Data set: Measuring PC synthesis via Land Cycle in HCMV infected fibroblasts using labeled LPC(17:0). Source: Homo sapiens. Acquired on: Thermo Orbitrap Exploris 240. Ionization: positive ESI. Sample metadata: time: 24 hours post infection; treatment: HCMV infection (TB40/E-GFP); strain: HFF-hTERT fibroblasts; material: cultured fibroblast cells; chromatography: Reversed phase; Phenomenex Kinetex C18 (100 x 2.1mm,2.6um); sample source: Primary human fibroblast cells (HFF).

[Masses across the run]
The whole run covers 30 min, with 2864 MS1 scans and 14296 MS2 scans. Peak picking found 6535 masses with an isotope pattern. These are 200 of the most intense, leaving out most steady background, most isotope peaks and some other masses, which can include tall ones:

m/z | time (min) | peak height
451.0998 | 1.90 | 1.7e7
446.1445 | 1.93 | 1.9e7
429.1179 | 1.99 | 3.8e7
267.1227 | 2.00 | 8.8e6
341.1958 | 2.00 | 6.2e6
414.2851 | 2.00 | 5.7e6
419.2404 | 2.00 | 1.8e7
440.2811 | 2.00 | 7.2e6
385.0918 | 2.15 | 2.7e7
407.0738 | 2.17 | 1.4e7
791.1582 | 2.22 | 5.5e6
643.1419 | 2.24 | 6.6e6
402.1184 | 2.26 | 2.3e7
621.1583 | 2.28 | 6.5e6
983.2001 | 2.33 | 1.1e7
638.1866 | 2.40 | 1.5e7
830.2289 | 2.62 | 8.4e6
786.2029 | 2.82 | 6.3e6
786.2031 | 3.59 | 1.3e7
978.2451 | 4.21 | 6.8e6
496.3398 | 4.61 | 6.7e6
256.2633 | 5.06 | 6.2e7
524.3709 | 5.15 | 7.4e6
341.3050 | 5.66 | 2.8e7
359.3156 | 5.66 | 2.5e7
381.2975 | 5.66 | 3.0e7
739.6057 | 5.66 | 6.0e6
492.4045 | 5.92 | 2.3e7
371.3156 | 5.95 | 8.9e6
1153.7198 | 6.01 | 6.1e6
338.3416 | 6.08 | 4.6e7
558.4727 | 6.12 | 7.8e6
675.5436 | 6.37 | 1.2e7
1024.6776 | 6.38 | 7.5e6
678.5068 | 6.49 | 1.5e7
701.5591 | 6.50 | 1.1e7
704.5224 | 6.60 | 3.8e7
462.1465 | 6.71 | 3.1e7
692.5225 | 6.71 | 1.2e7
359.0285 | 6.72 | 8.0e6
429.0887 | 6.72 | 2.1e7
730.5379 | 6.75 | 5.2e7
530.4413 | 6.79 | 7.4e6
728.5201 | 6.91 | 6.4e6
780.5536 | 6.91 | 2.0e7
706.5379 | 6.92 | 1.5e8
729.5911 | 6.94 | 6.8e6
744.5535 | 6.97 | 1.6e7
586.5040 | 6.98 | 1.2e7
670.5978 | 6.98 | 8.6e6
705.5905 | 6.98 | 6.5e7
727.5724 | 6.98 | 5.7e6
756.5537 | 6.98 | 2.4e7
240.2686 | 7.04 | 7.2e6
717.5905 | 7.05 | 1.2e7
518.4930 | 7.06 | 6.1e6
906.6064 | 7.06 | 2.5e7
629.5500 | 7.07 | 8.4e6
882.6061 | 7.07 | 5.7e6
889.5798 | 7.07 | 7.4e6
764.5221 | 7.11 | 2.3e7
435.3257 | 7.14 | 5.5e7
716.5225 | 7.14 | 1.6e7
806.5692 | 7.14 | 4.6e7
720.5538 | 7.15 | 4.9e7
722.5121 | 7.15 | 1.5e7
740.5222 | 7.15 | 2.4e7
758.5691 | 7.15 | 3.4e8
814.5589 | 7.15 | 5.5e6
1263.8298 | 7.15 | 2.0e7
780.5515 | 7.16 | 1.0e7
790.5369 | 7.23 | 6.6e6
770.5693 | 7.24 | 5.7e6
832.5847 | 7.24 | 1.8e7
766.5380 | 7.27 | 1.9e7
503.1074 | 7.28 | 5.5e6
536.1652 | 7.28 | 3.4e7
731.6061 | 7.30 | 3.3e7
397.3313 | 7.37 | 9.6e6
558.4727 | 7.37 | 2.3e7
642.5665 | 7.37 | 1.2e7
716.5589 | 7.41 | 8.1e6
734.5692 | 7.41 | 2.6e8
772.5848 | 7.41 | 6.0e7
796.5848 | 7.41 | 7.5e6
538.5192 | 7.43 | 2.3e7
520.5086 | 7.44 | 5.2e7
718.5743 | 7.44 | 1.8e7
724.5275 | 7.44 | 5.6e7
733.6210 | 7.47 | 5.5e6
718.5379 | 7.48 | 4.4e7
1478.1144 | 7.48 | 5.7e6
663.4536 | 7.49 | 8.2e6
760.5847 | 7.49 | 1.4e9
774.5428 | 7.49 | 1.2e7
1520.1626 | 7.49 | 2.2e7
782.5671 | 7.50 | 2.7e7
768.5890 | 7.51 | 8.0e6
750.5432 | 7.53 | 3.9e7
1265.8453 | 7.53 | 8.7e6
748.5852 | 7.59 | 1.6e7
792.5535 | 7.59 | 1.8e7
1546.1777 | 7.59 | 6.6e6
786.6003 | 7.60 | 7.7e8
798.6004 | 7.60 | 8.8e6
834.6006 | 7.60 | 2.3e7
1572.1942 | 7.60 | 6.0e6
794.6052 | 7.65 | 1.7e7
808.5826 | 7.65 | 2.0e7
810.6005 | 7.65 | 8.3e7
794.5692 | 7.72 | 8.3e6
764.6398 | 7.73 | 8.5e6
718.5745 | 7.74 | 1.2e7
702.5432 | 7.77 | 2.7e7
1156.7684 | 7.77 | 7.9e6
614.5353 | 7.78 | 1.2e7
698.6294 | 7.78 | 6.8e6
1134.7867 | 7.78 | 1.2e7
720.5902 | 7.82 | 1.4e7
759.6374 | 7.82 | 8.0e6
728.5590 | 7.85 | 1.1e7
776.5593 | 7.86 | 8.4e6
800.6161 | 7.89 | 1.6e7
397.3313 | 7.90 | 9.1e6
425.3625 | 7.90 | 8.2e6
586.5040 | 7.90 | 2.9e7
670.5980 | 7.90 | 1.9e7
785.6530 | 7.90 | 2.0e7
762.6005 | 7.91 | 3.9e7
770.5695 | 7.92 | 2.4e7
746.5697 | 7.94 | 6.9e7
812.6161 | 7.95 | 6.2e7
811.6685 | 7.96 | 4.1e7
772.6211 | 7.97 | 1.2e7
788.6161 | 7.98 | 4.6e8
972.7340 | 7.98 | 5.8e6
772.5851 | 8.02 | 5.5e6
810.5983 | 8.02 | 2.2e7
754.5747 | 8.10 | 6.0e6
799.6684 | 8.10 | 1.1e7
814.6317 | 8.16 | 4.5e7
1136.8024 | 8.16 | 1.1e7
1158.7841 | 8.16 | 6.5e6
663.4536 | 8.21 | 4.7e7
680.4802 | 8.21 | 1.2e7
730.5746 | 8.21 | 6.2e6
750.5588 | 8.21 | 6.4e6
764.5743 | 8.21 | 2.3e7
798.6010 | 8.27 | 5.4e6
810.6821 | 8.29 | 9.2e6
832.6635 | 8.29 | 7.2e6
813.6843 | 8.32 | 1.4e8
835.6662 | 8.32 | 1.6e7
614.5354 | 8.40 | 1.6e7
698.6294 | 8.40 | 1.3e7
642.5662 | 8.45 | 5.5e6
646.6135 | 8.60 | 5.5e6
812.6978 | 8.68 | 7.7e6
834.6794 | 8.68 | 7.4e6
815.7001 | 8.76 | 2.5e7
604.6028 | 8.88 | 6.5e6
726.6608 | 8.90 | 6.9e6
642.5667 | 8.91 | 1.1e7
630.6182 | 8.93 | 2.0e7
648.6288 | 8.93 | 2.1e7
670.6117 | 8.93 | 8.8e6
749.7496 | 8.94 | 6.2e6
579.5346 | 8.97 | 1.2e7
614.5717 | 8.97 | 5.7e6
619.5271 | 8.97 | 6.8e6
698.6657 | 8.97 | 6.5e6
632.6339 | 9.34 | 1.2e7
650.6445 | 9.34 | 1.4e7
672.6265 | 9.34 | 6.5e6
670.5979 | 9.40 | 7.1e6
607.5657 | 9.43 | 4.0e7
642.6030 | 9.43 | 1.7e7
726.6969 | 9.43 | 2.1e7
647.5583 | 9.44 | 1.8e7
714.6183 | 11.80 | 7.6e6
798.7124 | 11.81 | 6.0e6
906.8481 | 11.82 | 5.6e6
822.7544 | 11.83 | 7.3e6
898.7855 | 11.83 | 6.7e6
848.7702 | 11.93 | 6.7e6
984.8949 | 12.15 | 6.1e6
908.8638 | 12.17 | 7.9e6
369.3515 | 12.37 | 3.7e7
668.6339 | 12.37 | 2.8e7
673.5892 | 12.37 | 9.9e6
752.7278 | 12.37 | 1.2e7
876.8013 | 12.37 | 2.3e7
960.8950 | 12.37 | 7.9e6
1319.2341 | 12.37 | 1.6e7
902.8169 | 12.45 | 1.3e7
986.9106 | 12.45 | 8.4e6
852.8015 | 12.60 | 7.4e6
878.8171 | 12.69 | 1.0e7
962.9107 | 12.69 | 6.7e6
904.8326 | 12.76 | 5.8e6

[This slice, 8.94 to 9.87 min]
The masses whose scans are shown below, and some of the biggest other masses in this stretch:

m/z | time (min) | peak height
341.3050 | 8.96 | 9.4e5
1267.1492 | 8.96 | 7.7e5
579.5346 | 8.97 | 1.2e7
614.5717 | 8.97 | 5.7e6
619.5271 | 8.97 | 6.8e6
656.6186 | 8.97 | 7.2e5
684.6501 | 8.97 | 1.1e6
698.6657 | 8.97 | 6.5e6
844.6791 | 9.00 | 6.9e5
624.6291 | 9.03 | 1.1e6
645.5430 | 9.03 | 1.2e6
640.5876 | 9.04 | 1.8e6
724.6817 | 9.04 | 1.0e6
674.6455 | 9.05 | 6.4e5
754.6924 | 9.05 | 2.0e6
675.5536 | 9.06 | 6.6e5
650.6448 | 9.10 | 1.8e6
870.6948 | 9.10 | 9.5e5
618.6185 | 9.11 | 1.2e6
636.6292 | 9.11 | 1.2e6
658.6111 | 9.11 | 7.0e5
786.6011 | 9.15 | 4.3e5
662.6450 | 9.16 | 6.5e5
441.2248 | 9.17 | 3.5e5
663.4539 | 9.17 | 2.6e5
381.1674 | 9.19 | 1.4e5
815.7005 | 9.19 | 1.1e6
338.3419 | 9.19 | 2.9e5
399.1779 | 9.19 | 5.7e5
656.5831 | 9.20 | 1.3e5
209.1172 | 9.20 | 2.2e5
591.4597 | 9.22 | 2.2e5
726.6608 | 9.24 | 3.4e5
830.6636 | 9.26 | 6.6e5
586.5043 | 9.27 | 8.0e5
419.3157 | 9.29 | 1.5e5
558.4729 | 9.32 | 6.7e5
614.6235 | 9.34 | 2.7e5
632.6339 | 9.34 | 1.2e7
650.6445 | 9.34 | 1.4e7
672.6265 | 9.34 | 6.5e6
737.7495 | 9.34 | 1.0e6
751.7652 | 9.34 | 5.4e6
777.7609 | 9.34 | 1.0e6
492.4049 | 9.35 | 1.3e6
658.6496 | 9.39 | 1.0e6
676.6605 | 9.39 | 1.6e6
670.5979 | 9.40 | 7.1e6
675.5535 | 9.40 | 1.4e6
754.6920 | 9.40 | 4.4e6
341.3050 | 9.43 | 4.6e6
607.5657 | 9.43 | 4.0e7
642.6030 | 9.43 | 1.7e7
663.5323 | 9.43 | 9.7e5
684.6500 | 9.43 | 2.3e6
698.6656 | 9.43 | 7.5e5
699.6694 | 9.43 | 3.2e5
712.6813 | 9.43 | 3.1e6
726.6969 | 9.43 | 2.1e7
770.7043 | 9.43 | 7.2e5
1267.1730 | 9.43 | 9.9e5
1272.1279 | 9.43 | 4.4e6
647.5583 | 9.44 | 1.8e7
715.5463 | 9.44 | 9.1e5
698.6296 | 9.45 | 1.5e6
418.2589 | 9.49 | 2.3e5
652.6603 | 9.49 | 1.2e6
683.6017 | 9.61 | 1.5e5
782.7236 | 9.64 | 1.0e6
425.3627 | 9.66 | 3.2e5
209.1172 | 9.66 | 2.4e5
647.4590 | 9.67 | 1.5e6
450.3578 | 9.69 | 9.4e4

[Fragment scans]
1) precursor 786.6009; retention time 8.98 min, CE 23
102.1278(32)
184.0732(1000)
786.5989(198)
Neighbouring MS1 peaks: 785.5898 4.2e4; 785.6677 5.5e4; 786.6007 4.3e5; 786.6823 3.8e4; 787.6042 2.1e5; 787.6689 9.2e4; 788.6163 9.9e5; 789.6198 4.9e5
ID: Ion formula C44H85NO8P+; adduct and structure open.
Peaks: 786.5989 = C44H85NO8P+ (precursor) | 184.0732 = C5H15NO4P+

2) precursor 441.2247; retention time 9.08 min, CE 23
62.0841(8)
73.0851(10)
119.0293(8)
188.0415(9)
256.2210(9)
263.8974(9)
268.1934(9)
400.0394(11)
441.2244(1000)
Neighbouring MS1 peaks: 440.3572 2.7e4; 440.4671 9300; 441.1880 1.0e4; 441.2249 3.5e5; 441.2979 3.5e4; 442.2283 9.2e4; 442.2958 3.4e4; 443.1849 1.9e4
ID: Best ion formula, uncertain: C24H34NaO6+. Another ion of the same compound would help confirm this.

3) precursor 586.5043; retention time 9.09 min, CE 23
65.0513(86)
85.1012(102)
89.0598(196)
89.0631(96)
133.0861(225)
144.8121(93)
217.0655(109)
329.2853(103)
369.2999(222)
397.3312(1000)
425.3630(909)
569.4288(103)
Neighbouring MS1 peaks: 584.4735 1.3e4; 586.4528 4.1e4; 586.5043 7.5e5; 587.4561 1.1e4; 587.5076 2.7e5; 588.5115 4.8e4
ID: Best ion formula, uncertain: C34H68NO6+.
Peaks: 425.3630 = C26H49O4+ | 397.3312 = C24H45O4+ | 369.2999 = C22H41O4+ | 85.1012 = C6H13+

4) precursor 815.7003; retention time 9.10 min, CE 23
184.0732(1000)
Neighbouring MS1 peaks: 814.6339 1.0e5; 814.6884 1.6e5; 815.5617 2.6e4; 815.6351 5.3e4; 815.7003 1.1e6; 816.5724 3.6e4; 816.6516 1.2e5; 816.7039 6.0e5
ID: Lipid SM 42:1;O2 (C47H95N2O6P, [M+H]+); chains and positions are not fixed.
Peaks: 184.0732 = C5H15NO4P+

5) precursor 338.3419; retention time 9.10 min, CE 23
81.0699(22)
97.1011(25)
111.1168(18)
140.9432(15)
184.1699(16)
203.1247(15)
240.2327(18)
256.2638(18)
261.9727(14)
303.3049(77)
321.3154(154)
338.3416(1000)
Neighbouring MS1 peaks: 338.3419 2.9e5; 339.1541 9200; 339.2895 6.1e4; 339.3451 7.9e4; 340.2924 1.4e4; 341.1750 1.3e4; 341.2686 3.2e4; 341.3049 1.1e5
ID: A weak lead: FA 22:1 amide, C22H43NO, [M+H]+.
Peaks: 338.3416 = C22H44NO+ (precursor) | 321.3154 = C22H41O+ loss of NH3 | 303.3049 = C22H39+ loss of H2O + NH3 | 256.2638 = C16H34NO+ loss of C6H10 | 240.2327 = C15H30NO+ loss of C7H14 | 184.1699 = C11H22NO+ | 111.1168 = C8H15+ | 97.1011 = C7H13+ | 81.0699 = C6H9+

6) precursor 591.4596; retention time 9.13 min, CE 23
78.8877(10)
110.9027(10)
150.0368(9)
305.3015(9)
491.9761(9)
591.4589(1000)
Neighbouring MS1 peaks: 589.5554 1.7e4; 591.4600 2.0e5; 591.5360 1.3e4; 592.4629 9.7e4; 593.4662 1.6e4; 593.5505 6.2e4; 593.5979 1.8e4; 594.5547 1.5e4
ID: Best ion formula, uncertain: C34H64NaO6+. A better scan would help confirm this.

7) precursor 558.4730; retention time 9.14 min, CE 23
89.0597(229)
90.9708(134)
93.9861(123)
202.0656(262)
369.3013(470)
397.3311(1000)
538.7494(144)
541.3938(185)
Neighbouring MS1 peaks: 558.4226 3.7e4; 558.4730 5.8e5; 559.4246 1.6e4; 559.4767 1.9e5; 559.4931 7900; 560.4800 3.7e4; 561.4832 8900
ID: Best ion formula, uncertain: C32H64NO6+.

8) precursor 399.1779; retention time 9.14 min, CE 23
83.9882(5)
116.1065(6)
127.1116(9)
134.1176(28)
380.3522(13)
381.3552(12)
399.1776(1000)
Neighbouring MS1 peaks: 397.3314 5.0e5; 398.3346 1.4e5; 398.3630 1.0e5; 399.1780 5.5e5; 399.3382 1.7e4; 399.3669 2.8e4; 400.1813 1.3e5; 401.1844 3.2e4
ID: No confident formula. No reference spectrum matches.

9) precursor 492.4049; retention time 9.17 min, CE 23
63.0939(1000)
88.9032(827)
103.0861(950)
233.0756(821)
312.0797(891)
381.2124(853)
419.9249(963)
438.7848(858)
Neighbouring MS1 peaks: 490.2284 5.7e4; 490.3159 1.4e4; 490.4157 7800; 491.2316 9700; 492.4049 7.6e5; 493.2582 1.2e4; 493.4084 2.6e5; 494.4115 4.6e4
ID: Best ion formula, uncertain: C30H54NO4+. A better scan would help confirm this. Some main peaks are unassigned, so the spectrum may be mixed.

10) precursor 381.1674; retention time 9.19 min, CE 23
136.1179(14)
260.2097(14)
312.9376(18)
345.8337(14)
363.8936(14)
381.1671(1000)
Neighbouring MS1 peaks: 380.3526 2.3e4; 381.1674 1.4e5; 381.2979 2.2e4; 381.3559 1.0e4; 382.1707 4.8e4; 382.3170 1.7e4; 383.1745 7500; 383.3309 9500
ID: Best ion formula, uncertain: C21H26NaO5+. Another ion of the same compound would help confirm this.

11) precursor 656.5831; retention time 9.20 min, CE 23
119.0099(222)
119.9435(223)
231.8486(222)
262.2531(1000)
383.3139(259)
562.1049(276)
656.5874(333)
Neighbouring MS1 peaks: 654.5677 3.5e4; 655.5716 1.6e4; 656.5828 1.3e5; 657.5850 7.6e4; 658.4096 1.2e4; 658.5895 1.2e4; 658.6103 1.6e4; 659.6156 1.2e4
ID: Ion formula C39H78NO6+; adduct and structure open. A better scan would help confirm this.

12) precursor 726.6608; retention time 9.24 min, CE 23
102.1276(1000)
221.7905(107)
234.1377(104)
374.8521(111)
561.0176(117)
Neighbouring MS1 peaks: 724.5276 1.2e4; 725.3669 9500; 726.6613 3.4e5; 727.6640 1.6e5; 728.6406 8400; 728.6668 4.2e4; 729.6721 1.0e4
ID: Best ion formula, uncertain: C44H88NO6+.

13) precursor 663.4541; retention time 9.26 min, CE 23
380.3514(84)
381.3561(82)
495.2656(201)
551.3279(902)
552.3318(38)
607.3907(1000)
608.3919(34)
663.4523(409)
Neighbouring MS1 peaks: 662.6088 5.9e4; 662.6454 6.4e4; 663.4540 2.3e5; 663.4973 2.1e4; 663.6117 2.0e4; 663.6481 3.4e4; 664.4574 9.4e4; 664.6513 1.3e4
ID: Likely Tris(2,4-di-tert-butylphenyl)phosphate, CC(C)(C)c1ccc(OP(=O)(Oc2ccc(C(C)(C)C)cc2C(C)(C)C)Oc2ccc(C(C)(C)C)cc2C(C)(C)C)c(C(C)(C)C)c1 (C42H63O4P, [M+H]+).
Candidates for C42H63O4P [M+H]+, with the chance of each: 0.78 Tris(2,4-di-tert-butylphenyl)phosphate, CC(C)(C)c1ccc(OP(=O)(Oc2ccc(C(C)(C)C)cc2C(C)(C)C)Oc2ccc(C(C)(C)C)cc2C(C)(C)C)c(C(C)(C)C)c1 | 0.22 other
Peaks: 663.4523 = C42H64O4P+ (precursor) | 607.3907 = C38H56O4P+ loss of C4H8 | 551.3279 = C34H48O4P+ | 495.2656 = C30H40O4P+

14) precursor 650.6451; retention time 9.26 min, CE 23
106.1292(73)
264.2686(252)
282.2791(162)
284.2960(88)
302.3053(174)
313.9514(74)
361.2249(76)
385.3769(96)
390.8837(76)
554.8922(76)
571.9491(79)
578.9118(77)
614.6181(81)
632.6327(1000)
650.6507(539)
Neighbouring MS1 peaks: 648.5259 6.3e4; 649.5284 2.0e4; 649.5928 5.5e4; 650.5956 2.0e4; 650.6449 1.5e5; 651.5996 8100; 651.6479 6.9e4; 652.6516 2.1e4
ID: Tentative formulas, best first: C42H84NO3+ 0.94. Top candidate: [M+H]+ of C42H83NO3. Assuming C42H84NO3+: fragment formulas: 632.6327 C42H82NO2+, 302.3053 C18H40NO2+, 282.2791 C18H36NO+, 264.2686 C18H34N+. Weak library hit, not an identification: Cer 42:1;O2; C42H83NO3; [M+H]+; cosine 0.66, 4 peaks.

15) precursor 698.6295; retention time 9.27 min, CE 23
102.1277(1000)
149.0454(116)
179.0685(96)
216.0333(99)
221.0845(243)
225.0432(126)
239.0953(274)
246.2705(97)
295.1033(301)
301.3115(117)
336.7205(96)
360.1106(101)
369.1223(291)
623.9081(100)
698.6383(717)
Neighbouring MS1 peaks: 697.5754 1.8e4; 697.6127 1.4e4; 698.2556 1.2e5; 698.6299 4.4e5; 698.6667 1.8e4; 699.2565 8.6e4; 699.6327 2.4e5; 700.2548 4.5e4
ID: No confident formula. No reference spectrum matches.

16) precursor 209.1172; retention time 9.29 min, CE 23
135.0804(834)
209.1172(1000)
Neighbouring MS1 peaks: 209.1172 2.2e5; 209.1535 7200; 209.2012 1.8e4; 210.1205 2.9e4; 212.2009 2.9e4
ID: Ion C12H17O3+, likely [M+H]+ of C12H16O3; structure open.
Peaks: 209.1172 = C12H17O3+ (precursor) | 135.0804 = C9H11O+ loss of C3H6O2

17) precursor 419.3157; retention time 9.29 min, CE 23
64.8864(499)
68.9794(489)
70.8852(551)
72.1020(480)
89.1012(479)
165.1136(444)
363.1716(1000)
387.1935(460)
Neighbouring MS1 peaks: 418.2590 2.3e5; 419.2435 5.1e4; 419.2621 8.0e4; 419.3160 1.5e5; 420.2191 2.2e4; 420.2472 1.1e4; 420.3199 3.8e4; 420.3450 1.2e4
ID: Best ion formula, uncertain: C26H43O4+. A better scan would help confirm this. Some main peaks are unassigned, so the spectrum may be mixed.

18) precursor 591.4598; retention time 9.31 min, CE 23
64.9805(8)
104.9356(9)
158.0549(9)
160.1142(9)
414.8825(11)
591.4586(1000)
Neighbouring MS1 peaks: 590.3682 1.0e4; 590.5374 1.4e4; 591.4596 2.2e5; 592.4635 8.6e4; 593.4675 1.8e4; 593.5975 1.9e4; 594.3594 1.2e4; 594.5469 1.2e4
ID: Best ion formula, uncertain: C34H64NaO6+. A better scan would help confirm this.

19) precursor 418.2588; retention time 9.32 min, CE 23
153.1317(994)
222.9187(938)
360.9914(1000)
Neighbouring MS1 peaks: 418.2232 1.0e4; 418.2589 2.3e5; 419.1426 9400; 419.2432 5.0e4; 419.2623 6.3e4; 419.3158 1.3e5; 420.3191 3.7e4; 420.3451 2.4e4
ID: Best ion formula, uncertain: C24H36NO5+. Another ion of the same compound would help confirm this. Some main peaks are unassigned, so the spectrum may be mixed.

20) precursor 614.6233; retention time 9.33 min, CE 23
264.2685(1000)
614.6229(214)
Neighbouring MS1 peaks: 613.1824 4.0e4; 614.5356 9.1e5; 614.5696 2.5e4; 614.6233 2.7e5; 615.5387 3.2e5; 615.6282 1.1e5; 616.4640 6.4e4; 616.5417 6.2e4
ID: Ion C42H80NO+, likely [M+H-2H2O]+ of C42H83NO3; structure open. The spectrum may be mixed.
Peaks: 614.6229 = C42H80NO+ (precursor) | 264.2685 = C18H34N+

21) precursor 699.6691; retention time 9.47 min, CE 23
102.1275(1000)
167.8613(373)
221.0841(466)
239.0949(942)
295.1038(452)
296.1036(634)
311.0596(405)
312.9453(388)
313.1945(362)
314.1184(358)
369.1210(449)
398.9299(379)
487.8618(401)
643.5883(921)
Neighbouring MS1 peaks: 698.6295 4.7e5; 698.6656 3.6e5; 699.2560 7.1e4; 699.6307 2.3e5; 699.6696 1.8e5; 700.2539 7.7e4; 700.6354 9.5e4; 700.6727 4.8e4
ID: Best ion formula, uncertain: C43H88NO5+. The selected precursor is its M+1 isotope peak. The spectrum may be mixed.

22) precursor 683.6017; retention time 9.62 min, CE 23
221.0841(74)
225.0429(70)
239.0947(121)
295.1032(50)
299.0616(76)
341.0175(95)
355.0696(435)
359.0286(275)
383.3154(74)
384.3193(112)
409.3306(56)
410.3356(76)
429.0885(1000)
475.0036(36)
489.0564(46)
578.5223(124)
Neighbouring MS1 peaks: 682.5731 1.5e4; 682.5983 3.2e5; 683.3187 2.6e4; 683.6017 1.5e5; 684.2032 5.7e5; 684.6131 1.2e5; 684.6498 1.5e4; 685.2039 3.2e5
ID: Ion formula C41H80NO6+; adduct and structure open. The selected precursor is its M+1 isotope peak. The spectrum may be mixed.

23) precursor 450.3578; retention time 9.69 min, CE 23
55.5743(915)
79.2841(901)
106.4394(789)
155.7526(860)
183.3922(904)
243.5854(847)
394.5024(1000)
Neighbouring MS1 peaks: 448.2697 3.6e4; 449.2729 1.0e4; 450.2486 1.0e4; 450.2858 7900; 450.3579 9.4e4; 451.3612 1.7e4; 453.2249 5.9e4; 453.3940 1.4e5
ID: Best ion formula, uncertain: C27H48NO4+. A better scan would help confirm this. Some main peaks are unassigned, so the spectrum may be mixed.

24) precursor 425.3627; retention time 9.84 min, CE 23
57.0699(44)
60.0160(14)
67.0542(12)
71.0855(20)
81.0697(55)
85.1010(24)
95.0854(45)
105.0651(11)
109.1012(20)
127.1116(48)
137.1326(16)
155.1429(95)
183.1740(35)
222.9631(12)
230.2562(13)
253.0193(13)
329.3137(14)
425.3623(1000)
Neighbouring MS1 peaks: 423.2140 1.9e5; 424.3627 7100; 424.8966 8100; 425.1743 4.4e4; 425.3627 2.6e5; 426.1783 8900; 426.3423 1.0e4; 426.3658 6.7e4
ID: Ion formula C26H49O4+; adduct and structure open. May be an in-source fragment.
Peaks: 425.3623 = C26H49O4+ (precursor) | 183.1740 = C12H23O+ | 155.1429 = C10H19O+ | 137.1326 = C10H17+ | 127.1116 = C8H15O+ | 109.1012 = C8H13+ | 95.0854 = C7H11+ | 85.1010 = C6H13+ | 81.0697 = C6H9+ | 71.0855 = C5H11+ | 67.0542 = C5H7+ | 57.0699 = C4H9+

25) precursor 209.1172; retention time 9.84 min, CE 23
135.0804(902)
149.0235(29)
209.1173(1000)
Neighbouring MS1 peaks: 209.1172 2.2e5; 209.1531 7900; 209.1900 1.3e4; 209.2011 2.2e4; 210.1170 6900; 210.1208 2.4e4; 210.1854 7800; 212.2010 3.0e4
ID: Ion formula C12H17O3+; adduct and structure open.
Peaks: 209.1173 = C12H17O3+ (precursor) | 135.0804 = C9H11O+ loss of C3H6O2

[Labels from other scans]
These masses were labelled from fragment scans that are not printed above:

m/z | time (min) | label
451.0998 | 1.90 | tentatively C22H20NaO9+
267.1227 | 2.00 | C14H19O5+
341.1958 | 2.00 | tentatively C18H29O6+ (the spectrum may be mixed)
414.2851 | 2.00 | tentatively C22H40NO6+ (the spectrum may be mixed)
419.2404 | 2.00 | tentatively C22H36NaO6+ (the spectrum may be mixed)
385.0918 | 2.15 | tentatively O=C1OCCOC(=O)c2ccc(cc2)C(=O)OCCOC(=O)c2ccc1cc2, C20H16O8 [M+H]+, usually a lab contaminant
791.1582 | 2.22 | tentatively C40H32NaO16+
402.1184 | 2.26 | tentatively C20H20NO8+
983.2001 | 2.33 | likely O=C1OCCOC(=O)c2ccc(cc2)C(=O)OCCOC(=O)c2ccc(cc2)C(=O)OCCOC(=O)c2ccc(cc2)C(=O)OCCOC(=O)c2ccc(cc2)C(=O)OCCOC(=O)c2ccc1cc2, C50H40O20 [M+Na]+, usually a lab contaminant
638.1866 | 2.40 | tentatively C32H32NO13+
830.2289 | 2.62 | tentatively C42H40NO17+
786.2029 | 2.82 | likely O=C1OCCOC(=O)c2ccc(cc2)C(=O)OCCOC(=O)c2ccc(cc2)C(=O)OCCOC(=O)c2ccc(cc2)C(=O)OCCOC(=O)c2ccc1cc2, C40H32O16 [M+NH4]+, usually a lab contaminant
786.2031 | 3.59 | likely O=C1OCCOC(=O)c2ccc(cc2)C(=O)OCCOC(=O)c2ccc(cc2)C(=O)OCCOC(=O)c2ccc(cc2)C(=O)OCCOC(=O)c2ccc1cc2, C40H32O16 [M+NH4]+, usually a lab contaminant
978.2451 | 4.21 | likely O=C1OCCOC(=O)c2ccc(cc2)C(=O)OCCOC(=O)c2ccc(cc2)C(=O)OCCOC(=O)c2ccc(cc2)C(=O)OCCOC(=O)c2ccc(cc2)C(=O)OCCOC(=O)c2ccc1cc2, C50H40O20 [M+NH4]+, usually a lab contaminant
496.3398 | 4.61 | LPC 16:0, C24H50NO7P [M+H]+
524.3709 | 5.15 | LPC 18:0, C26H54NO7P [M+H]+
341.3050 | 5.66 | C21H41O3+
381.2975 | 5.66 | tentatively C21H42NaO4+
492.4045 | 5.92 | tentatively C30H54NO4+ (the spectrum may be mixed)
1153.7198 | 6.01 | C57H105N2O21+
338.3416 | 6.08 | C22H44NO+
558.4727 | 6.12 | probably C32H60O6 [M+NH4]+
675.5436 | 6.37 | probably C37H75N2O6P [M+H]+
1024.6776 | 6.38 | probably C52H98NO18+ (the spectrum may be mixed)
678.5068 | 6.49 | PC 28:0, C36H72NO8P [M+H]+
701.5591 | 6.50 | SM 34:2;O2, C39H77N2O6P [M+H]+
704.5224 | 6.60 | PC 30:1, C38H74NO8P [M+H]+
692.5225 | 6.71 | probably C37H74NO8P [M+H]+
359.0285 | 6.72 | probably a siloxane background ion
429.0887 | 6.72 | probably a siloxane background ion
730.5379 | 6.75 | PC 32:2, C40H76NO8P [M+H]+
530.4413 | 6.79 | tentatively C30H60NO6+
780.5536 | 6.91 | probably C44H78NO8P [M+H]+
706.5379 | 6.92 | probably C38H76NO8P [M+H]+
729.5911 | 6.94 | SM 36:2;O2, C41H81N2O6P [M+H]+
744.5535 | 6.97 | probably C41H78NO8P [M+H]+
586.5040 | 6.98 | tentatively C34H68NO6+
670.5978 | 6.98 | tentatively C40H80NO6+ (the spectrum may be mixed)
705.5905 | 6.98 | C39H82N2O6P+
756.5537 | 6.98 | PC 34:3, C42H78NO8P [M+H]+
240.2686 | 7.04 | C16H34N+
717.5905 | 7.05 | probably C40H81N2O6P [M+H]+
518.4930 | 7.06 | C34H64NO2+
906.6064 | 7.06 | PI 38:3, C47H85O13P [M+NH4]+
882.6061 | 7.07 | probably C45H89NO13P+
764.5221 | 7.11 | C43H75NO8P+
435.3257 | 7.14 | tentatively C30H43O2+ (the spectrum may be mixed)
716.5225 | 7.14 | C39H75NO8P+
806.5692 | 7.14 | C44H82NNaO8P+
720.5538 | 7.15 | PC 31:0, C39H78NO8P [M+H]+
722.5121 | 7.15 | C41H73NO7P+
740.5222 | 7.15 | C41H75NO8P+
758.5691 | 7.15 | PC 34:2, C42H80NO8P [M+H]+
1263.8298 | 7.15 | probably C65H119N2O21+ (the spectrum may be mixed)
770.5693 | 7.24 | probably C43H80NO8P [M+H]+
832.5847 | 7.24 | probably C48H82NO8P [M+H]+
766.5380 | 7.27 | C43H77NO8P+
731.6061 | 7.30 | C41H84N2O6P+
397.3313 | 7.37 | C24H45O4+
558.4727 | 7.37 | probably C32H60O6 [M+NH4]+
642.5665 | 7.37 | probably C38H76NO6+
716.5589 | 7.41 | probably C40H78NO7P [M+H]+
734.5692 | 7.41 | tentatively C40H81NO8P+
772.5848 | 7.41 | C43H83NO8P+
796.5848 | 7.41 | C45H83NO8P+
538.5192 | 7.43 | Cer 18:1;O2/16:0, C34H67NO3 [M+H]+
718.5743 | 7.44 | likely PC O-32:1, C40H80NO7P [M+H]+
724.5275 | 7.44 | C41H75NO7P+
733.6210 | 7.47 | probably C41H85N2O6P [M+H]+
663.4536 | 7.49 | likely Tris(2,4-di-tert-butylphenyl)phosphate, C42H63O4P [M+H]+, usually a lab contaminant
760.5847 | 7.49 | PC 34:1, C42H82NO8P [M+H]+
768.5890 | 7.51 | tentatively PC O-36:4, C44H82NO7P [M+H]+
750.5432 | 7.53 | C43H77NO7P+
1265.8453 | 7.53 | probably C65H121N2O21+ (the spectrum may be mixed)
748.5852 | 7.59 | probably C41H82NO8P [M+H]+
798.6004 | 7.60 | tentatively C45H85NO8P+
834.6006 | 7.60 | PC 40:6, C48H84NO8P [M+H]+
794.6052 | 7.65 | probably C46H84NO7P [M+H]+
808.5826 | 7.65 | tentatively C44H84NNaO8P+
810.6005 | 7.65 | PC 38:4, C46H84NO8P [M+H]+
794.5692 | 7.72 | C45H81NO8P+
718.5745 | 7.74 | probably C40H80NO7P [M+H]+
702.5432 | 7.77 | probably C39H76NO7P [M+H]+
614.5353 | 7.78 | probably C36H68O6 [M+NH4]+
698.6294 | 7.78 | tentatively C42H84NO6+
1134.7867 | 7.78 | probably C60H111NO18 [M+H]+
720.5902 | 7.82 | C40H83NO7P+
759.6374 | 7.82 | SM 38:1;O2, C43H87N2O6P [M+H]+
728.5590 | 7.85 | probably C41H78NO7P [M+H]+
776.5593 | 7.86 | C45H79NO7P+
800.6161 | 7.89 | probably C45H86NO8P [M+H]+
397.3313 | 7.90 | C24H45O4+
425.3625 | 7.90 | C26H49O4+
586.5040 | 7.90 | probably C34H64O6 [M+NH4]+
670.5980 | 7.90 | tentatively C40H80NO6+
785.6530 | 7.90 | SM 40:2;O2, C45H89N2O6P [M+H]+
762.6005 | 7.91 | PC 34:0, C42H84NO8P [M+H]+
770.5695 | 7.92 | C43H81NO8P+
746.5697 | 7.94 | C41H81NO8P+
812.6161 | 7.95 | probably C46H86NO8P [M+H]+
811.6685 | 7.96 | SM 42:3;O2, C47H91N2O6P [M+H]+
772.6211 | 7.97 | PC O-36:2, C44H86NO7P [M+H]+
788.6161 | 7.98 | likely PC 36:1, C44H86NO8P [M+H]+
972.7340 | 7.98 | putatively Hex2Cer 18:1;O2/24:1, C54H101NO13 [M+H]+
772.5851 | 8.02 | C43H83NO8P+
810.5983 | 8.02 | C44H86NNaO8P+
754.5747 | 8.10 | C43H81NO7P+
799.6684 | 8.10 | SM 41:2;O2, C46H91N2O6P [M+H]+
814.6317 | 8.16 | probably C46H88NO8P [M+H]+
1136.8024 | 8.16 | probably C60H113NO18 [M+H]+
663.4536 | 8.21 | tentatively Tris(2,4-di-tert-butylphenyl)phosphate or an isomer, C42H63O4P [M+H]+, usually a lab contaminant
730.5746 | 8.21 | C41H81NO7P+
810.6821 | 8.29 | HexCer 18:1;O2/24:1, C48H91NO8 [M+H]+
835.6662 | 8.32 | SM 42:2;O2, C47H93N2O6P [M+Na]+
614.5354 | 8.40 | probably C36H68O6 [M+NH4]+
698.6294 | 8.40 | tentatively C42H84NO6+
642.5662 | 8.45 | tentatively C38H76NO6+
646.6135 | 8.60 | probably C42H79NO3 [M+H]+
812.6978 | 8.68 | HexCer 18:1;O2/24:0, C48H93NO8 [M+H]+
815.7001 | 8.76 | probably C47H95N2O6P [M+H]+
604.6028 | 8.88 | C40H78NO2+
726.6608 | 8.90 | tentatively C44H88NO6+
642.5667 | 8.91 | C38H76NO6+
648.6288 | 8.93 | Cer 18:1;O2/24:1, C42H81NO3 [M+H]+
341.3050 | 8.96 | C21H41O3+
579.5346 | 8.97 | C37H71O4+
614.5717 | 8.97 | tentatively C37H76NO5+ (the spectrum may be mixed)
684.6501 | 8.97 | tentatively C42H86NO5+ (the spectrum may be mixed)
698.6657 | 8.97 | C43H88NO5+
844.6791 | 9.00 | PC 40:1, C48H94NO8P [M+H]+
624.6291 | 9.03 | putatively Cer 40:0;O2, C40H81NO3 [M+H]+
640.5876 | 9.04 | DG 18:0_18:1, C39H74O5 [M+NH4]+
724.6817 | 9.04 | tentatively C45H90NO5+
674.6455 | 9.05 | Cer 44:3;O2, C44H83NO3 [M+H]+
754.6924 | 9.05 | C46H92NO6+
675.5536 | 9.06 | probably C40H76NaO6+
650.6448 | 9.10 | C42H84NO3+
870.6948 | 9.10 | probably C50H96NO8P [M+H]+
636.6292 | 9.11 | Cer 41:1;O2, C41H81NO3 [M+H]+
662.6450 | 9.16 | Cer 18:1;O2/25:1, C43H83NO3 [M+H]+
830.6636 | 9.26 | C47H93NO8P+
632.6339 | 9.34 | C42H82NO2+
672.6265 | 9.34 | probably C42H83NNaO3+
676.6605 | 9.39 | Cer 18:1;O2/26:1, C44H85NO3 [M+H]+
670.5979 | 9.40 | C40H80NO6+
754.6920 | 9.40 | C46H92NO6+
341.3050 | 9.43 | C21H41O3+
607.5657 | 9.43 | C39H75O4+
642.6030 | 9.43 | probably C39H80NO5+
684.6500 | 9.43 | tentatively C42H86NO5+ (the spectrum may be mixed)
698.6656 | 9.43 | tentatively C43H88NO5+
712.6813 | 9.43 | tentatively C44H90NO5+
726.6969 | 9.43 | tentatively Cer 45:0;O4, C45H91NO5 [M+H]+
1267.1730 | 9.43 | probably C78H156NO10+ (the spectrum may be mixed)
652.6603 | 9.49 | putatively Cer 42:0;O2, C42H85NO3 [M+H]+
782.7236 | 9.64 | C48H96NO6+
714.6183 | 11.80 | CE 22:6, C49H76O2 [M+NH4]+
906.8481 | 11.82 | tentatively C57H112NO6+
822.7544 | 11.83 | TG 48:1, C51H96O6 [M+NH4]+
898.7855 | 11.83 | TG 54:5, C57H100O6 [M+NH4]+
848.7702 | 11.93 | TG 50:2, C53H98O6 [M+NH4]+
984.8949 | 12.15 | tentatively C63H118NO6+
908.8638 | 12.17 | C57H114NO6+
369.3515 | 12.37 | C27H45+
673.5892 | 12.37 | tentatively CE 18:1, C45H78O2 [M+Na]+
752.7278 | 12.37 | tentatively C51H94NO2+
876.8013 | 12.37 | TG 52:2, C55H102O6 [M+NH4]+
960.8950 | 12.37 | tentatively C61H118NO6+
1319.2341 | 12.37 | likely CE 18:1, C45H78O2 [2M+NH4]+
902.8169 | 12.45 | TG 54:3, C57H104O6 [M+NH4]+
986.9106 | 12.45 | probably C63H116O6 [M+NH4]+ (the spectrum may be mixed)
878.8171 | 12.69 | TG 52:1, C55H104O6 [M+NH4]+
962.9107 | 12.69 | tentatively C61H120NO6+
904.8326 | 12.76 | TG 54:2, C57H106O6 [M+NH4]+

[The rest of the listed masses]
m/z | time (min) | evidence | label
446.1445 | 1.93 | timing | probably [M+NH4]+ of the molecule that gives 451.0998 (tentatively C22H20O9)
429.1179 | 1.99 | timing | probably [M+H]+ of the molecule that gives 451.0998 (tentatively C22H20O9)
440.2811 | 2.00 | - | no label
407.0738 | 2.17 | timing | probably [M+Na]+ of the molecule that gives 385.0918 (C20H16O8), usually a lab contaminant
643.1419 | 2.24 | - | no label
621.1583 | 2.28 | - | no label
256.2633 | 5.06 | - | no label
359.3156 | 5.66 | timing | probably [M+H]+ of the molecule that gives 381.2975 (tentatively C21H42O4)
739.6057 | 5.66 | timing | probably [2M+Na]+ of the molecule that gives 381.2975 (tentatively C21H42O4)
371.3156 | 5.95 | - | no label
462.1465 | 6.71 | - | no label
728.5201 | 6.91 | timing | probably [M+Na]+ of the molecule that gives 706.5379 (C38H76NO8P)
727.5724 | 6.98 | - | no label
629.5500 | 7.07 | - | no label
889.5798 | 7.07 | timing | probably [M+H]+ of the molecule that gives 906.6064 (PI 38:3)
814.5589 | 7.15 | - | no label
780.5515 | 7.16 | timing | probably [M+Na]+ of the molecule that gives 758.5691 (PC 34:2)
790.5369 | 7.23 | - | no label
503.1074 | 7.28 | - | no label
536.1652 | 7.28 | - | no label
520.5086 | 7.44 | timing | probably [M+H-H2O]+ of the molecule that gives 538.5192 (Cer 18:1;O2/16:0)
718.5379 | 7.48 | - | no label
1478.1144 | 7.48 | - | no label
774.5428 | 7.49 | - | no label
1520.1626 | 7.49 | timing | probably [2M+H]+ of the molecule that gives 760.5847 (PC 34:1)
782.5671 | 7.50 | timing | probably [M+Na]+ of the molecule that gives 760.5847 (PC 34:1)
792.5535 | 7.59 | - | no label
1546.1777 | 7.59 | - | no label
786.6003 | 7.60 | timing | probably [M+H]+ of the molecule that gives 808.5826 (tentatively C44H84NO8P)
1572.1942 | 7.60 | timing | probably [2M+H]+ of the molecule that gives 808.5826 (tentatively C44H84NO8P)
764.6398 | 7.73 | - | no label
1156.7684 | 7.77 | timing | probably [M+Na]+ of the molecule that gives 1134.7867 (C60H111NO18)
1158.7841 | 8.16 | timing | probably [M+Na]+ of the molecule that gives 1136.8024 (C60H113NO18)
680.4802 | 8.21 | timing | probably [M+NH4]+ of the molecule that gives 663.4536 (tentatively Tris(2,4-di-tert-butylphenyl)phosphate or an isomer), usually a lab contaminant
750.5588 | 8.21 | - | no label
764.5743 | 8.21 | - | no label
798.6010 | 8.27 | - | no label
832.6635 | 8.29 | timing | probably [M+Na]+ of the molecule that gives 810.6821 (HexCer 18:1;O2/24:1)
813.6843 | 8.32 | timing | probably [M+H]+ of the molecule that gives 835.6662 (SM 42:2;O2)
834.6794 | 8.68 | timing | probably [M+Na]+ of the molecule that gives 812.6978 (HexCer 18:1;O2/24:0)
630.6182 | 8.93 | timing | probably [M+H-H2O]+ of the molecule that gives 648.6288 (Cer 18:1;O2/24:1)
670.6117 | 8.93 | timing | probably [M+Na]+ of the molecule that gives 648.6288 (Cer 18:1;O2/24:1)
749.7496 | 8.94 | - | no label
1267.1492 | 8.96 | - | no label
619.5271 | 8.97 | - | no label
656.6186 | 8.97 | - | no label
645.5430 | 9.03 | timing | probably [M+Na]+ of the molecule that gives 640.5876 (DG 18:0_18:1)
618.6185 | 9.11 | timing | probably [M+H-H2O]+ of the molecule that gives 636.6292 (Cer 41:1;O2)
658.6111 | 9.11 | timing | probably [M+Na]+ of the molecule that gives 636.6292 (Cer 41:1;O2)
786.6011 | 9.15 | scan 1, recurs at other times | C44H85NO8P+ (perhaps background, or a peak's tail)
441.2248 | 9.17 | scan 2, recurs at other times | tentatively C24H34NaO6+ (perhaps background, or a peak's tail)
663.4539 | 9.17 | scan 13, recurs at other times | likely Tris(2,4-di-tert-butylphenyl)phosphate, C42H63O4P [M+H]+, usually a lab contaminant (perhaps background, or a peak's tail)
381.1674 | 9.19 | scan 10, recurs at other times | tentatively C21H26NaO5+ (perhaps background, or a peak's tail)
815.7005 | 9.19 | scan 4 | SM 42:1;O2, C47H95N2O6P [M+H]+
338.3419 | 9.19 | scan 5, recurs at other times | tentatively FA 22:1 amide, C22H43NO [M+H]+, usually a lab contaminant (perhaps background, or a peak's tail)
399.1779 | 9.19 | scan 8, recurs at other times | no label (perhaps background, or a peak's tail)
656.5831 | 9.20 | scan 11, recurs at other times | probably C39H78NO6+ (perhaps background, or a peak's tail)
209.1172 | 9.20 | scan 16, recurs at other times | probably C12H16O3 [M+H]+ (perhaps background, or a peak's tail)
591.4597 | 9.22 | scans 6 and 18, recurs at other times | tentatively C34H64NaO6+ (perhaps background, or a peak's tail)
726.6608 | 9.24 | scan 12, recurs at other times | tentatively C44H88NO6+ (perhaps background, or a peak's tail)
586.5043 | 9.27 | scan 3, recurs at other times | tentatively C34H68NO6+ (perhaps background, or a peak's tail)
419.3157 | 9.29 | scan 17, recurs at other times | tentatively C26H43O4+ (the spectrum may be mixed) (perhaps background, or a peak's tail)
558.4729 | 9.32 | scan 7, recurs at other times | tentatively C32H64NO6+ (perhaps background, or a peak's tail)
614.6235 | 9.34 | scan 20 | probably C42H83NO3 [M+H-2H2O]+ (the spectrum may be mixed)
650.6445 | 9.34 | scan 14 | no label
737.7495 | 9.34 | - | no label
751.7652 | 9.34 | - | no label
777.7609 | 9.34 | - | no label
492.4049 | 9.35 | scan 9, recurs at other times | tentatively C30H54NO4+ (the spectrum may be mixed) (perhaps background, or a peak's tail)
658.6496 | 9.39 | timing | probably [M+H-H2O]+ of the molecule that gives 676.6605 (Cer 18:1;O2/26:1)
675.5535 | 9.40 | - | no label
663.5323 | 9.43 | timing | probably [M+K]+ of the molecule that gives 642.6030 (C39H76O5)
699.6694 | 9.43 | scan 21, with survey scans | probably an isotope peak of 698.6656
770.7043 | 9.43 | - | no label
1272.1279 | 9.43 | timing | probably [2M+Na]+ of the molecule that gives 642.6030 (C39H76O5)
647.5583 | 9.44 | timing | probably [M+Na]+ of the molecule that gives 642.6030 (C39H76O5)
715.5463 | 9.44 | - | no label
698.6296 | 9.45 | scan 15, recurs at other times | no label (perhaps background, or a peak's tail)
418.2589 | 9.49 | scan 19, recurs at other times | tentatively C24H36NO5+ (the spectrum may be mixed) (perhaps background, or a peak's tail)
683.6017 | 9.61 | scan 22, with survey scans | probably an isotope peak of 682.5984
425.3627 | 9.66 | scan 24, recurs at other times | C26H49O4+ (perhaps background, or a peak's tail)
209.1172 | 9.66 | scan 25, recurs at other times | C12H17O3+ (perhaps background, or a peak's tail)
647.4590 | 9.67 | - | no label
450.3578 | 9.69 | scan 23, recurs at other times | tentatively C27H48NO4+ (the spectrum may be mixed) (perhaps background, or a peak's tail)
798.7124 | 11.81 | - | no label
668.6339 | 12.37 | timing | probably [M+NH4]+ of the molecule that gives 1319.2341 (likely CE 18:1)
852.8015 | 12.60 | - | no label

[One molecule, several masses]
- At 1.90 min, 3 masses probably come from one molecule, C22H20O9: 451.0998 [M+Na]+, 429.1179 [M+H]+ and 446.1445 [M+NH4]+.
- At 2.15 min, 2 masses probably come from one molecule, tentatively O=C1OCCOC(=O)c2ccc(cc2)C(=O)OCCOC(=O)c2ccc1cc2 (C20H16O8), usually a lab contaminant: 385.0918 [M+H]+ and 407.0738 [M+Na]+.
- At 5.66 min, 3 masses probably come from one molecule, C21H42O4: 381.2975 [M+Na]+, 359.3156 [M+H]+ and 739.6057 [2M+Na]+.
- At 6.92 min, 2 masses probably come from one molecule, C38H76NO8P: 706.5379 [M+H]+ and 728.5201 [M+Na]+.
- At 7.06 min, 2 masses probably come from one molecule, PI 38:3 (C47H85O13P): 906.6064 [M+NH4]+ and 889.5798 [M+H]+.
- At 7.15 min, 2 masses probably come from one molecule, PC 34:2 (C42H80NO8P): 758.5691 [M+H]+ and 780.5515 [M+Na]+.
- At 7.43 min, 2 masses probably come from one molecule, Cer 18:1;O2/16:0 (C34H67NO3): 538.5192 [M+H]+ and 520.5086 [M+H-H2O]+.
- At 7.49 min, 3 masses probably come from one molecule, PC 34:1 (C42H82NO8P): 760.5847 [M+H]+, 782.5671 [M+Na]+ and 1520.1626 [2M+H]+.
- At 7.65 min, 3 masses probably come from one molecule, C44H84NO8P: 808.5826 [M+Na]+, 786.6003 [M+H]+ and 1572.1942 [2M+H]+.
- At 7.78 min, 2 masses probably come from one molecule, C60H111NO18: 1134.7867 [M+H]+ and 1156.7684 [M+Na]+.
- At 8.16 min, 2 masses probably come from one molecule, C60H113NO18: 1136.8024 [M+H]+ and 1158.7841 [M+Na]+.
- At 8.21 min, 2 masses probably come from one molecule, tentatively Tris(2,4-di-tert-butylphenyl)phosphate or an isomer (C42H63O4P), usually a lab contaminant: 663.4536 [M+H]+ and 680.4802 [M+NH4]+.
- At 8.29 min, 2 masses probably come from one molecule, HexCer 18:1;O2/24:1 (C48H91NO8): 810.6821 [M+H]+ and 832.6635 [M+Na]+.
- At 8.32 min, 2 masses probably come from one molecule, SM 42:2;O2 (C47H93N2O6P): 835.6662 [M+Na]+ and 813.6843 [M+H]+.
- At 8.68 min, 2 masses probably come from one molecule, HexCer 18:1;O2/24:0 (C48H93NO8): 812.6978 [M+H]+ and 834.6794 [M+Na]+.
- At 8.93 min, 3 masses probably come from one molecule, Cer 18:1;O2/24:1 (C42H81NO3): 648.6288 [M+H]+, 670.6117 [M+Na]+ and 630.6182 [M+H-H2O]+.
- At 9.04 min, 2 masses probably come from one molecule, DG 18:0_18:1 (C39H74O5): 640.5876 [M+NH4]+ and 645.5430 [M+Na]+.
- At 9.11 min, 3 masses probably come from one molecule, Cer 41:1;O2 (C41H81NO3): 636.6292 [M+H]+, 658.6111 [M+Na]+ and 618.6185 [M+H-H2O]+.
- At 9.39 min, 2 masses probably come from one molecule, Cer 18:1;O2/26:1 (C44H85NO3): 676.6605 [M+H]+ and 658.6496 [M+H-H2O]+.
- At 9.43 min, 4 masses probably come from one molecule, C39H76O5: 642.6030 [M+NH4]+, 647.5583 [M+Na]+, 663.5323 [M+K]+ and 1272.1279 [2M+Na]+.
- At 12.37 min, 2 masses probably come from one molecule, likely CE 18:1 (C45H78O2): 1319.2341 [2M+NH4]+ and 668.6339 [M+NH4]+.